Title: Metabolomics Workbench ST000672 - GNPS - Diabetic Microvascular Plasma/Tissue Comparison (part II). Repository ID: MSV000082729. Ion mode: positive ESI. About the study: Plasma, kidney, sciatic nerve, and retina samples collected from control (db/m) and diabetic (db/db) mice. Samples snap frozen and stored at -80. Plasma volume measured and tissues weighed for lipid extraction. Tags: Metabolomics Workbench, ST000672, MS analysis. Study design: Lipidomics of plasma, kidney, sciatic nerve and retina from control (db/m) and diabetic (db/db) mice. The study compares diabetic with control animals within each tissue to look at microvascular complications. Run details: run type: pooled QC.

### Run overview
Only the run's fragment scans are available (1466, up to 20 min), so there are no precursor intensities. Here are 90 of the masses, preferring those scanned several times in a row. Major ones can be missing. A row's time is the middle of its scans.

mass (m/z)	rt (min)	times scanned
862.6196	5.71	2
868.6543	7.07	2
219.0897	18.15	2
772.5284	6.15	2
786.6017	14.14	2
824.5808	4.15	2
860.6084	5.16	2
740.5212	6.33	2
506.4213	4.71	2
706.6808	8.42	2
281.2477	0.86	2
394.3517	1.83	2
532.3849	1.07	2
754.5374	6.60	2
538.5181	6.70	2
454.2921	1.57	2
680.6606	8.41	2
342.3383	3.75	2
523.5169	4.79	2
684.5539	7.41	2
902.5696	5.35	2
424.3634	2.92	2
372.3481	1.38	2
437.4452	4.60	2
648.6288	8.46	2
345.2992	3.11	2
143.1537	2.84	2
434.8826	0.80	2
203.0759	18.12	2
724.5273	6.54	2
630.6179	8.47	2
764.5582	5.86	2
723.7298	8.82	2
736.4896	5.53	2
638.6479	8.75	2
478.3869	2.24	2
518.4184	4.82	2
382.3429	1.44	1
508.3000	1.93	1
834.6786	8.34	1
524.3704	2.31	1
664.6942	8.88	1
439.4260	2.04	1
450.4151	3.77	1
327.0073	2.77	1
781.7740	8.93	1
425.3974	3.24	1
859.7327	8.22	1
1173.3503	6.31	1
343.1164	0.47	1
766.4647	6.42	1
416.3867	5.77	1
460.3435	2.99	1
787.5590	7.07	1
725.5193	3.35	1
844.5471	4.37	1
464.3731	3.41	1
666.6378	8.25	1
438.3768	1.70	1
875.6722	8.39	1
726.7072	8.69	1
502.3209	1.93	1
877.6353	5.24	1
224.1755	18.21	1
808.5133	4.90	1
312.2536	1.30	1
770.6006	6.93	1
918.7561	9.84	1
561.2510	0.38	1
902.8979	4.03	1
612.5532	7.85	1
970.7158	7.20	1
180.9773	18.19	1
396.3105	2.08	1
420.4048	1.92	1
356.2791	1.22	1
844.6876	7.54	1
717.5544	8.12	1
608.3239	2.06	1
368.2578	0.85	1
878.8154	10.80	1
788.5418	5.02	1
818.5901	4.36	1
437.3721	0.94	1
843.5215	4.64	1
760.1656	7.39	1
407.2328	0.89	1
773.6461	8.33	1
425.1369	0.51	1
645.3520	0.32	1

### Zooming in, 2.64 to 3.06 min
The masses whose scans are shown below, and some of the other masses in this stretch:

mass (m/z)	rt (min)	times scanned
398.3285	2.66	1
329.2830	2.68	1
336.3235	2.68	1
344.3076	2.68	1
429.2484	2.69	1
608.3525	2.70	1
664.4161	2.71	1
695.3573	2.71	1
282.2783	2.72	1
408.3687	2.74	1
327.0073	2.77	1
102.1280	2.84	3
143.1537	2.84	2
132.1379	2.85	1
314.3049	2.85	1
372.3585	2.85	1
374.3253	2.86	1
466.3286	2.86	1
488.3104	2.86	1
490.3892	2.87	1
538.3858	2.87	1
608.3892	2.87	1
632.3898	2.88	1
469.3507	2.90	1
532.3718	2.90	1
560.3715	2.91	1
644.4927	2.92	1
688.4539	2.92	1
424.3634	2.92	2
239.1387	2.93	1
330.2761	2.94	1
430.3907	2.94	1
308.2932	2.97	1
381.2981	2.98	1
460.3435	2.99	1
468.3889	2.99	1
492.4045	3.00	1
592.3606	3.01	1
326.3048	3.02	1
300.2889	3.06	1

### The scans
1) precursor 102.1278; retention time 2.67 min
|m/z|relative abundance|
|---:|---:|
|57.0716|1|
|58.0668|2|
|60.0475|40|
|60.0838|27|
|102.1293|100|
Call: Ion formula probably C6H16N+.

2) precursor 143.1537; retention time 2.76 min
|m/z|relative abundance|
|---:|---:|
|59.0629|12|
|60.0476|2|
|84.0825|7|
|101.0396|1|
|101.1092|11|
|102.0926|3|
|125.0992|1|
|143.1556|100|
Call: Ion formula probably C8H19N2+. This scan alone may not settle the call.

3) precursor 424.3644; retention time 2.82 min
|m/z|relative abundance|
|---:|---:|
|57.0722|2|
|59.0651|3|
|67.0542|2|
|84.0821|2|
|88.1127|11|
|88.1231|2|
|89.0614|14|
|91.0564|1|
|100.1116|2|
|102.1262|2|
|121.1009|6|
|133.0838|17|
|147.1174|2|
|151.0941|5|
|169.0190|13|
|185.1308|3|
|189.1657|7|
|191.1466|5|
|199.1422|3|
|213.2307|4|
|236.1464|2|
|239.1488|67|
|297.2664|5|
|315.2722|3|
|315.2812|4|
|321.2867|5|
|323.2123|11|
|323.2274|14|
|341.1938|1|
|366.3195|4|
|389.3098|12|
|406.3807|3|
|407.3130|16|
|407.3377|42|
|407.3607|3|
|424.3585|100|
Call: Mass differences fit NH3 to 407.3377. Small ions: 121.1009 C9H13+, 88.1127 C5H14N+. No confident formula. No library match.

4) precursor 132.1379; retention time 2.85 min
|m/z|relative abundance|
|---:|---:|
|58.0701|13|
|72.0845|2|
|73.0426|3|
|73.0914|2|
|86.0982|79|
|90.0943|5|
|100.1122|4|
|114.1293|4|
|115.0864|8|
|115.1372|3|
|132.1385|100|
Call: The ion is C7H18NO+. This scan alone may not settle the call.

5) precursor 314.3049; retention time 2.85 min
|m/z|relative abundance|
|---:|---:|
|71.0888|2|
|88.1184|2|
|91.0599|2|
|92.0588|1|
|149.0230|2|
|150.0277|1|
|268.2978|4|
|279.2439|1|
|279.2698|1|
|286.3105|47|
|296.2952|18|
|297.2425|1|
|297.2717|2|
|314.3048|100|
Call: Ion formula probably C19H40NO2+. This scan alone may not settle the call.
Fragment ions: 286.3105 C18H40NO+ (CO lost); 296.2952 C19H38NO+ (H2O lost); 314.3048 C19H40NO2+ (precursor)

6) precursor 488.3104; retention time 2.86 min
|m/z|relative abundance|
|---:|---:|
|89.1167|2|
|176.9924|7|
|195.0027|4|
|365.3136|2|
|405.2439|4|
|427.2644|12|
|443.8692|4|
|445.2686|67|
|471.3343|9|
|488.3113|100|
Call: Likely formula C23H48NO6P ([M+Na]+, ion C23H48NNaO6P+). Likely class: Glycerophospholipids.
Fragment ions: 176.9924 C3H7NaO5P+; 195.0027 C3H9NaO6P+; 445.2686 C21H43NaO6P+ (C2H5N lost); 488.3113 C23H48NNaO6P+ (precursor)

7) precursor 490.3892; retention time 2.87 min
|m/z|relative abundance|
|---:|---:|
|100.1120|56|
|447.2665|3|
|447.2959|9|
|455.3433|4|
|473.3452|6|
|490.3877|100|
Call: Ion formula probably C30H52NO4+. This scan alone may not settle the call.
Fragment ions: 100.1120 C6H14N+; 490.3877 C30H52NO4+ (precursor)

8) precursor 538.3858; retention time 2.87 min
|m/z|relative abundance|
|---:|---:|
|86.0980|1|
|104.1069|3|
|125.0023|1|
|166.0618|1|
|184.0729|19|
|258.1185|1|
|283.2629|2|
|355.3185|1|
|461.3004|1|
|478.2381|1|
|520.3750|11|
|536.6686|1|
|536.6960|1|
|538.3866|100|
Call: Lipid: LPC 19:0 (C27H56NO7P, [M+H]+).
Fragment ions: 104.1069 C5H14NO+; 184.0729 C5H15NO4P+; 283.2629 C18H35O2+; 520.3750 C27H55NO6P+ (H2O lost); 538.3866 C27H57NO7P+ (precursor)

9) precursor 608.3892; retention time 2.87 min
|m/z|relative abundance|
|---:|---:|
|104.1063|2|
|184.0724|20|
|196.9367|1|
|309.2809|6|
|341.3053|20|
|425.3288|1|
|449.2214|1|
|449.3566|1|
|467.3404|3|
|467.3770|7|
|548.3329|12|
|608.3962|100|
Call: Ion formula probably C30H59NO9P+. This scan alone may not settle the call.
Fragment ions: 104.1063 C5H14NO+; 184.0724 C5H15NO4P+; 309.2809 C20H37O2+; 341.3053 C21H41O3+; 467.3404 C27H47O6+; 548.3329 C27H51NO8P+ (C3H8O lost); 608.3962 C30H59NO9P+ (precursor)

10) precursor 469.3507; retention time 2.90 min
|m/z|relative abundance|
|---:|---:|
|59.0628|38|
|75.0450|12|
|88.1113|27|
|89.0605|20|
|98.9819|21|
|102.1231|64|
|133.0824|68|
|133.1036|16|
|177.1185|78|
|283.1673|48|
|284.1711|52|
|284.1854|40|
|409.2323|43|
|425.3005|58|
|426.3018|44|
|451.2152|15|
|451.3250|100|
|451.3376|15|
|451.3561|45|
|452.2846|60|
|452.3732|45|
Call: Small ions: 89.0605 C4H9O2+, 88.1113 C5H14N+, 75.0450 C3H7O2+. Commonly read as 89.0605 (polyethylene glycol unit), though other structures fit. No confident formula. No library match.

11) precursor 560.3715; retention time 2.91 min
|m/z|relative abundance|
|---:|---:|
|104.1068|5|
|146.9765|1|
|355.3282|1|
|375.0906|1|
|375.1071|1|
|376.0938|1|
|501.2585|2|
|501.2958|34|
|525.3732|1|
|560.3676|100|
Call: Appears at about the same time as scan 8, and the two masses fit one molecule, C27H56NO7P, as [M+H]+ there and [M+Na]+ here. The ion is then C27H56NNaO7P+.
Fragment ions: 104.1068 C5H14NO+; 501.2958 C24H47NaO7P+ (C3H9N lost); 560.3676 C27H56NNaO7P+ (precursor)

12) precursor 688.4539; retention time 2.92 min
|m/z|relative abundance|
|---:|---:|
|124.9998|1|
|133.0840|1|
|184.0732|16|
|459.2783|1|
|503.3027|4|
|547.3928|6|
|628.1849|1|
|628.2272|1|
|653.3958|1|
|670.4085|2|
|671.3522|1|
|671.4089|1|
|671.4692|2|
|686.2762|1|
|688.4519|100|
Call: Probably PS 30:1, C36H68NO10P, as [M+H-H2O]+.
Fragment ions: 184.0732 C5H15NO4P+; 503.3027 C25H46NO7P+•; 547.3928 C33H56O4P+; 688.4519 C36H67NO9P+ (precursor)

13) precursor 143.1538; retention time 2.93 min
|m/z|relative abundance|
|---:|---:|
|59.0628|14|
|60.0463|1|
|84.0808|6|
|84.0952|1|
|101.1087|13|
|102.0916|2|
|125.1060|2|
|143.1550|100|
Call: Ion formula probably C8H19N2+. This scan alone may not settle the call.

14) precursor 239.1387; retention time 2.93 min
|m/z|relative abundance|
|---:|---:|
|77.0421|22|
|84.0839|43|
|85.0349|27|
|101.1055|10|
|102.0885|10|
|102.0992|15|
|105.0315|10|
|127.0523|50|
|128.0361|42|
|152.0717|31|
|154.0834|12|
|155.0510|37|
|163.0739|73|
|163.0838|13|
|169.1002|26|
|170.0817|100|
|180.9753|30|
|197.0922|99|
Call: Mass differences fit C3H6 to 197.0922. Small ions: 152.0717 C8H10NO2+. No confident formula. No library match.

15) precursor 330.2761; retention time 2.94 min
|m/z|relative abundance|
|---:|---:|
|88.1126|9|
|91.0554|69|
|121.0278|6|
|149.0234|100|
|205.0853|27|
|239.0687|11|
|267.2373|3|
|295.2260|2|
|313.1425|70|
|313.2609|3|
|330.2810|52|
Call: Small ions: 91.0554 C7H7+, 88.1126 C5H14N+. Commonly read as 91.0554 (benzyl or tropylium), though other structures fit. No confident formula. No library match.

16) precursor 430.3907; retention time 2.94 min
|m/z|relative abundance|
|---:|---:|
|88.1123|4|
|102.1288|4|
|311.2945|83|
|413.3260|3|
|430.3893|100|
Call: Ion formula probably C25H52NO4+. This scan alone may not settle the call.
Fragment ions: 88.1123 C5H14N+; 102.1288 C6H16N+; 311.2945 C20H39O2+; 430.3893 C25H52NO4+ (precursor)

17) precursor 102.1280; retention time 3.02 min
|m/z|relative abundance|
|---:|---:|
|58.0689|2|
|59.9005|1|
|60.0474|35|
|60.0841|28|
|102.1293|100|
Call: Ion formula probably C6H16N+.

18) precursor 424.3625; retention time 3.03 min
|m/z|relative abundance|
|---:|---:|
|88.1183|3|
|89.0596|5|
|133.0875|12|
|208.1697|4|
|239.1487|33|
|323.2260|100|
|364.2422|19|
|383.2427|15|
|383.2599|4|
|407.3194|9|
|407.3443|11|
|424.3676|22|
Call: The ion is C22H50NO6+. This scan alone may not settle the call.

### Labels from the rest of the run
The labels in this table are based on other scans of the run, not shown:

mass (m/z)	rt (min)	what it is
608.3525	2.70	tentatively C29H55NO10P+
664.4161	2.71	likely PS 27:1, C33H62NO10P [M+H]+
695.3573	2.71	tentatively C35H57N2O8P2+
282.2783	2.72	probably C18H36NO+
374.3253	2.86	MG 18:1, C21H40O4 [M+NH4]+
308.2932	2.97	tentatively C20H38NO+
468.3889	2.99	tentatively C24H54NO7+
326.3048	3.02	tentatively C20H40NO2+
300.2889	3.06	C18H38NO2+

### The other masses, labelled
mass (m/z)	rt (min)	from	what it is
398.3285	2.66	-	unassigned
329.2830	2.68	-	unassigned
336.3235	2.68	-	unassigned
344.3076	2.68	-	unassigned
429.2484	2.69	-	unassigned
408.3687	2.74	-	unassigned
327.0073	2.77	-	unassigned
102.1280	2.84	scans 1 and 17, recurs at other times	tentatively C6H16N+ (perhaps background, or a peak's tail)
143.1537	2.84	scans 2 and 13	tentatively C8H19N2+
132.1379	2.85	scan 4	probably C7H18NO+
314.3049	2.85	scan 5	tentatively C19H40NO2+
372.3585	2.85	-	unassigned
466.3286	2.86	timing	probably [M+H]+ of the molecule that gives 488.3104 (C23H48NO6P)
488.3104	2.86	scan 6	probably C23H48NO6P [M+Na]+
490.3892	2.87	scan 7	tentatively C30H52NO4+
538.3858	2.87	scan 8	LPC 19:0, C27H56NO7P [M+H]+
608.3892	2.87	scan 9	tentatively C30H59NO9P+
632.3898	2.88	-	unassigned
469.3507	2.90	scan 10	unassigned
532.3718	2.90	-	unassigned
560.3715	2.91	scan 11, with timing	probably [M+Na]+ of the molecule that gives 538.3858 (LPC 19:0)
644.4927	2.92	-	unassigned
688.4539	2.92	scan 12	likely PS 30:1, C36H68NO10P [M+H-H2O]+
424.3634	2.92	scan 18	probably C22H50NO6+
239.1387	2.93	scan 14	unassigned
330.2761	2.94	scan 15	unassigned
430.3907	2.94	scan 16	tentatively C25H52NO4+
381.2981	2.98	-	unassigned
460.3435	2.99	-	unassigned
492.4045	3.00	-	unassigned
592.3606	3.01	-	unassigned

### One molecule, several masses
- At 2.86 min, 2 masses probably come from one molecule, C23H48NO6P: 488.3104 [M+Na]+ and 466.3286 [M+H]+.
- At 2.87 min, 2 masses probably come from one molecule, LPC 19:0 (C27H56NO7P): 538.3858 [M+H]+ and 560.3715 [M+Na]+.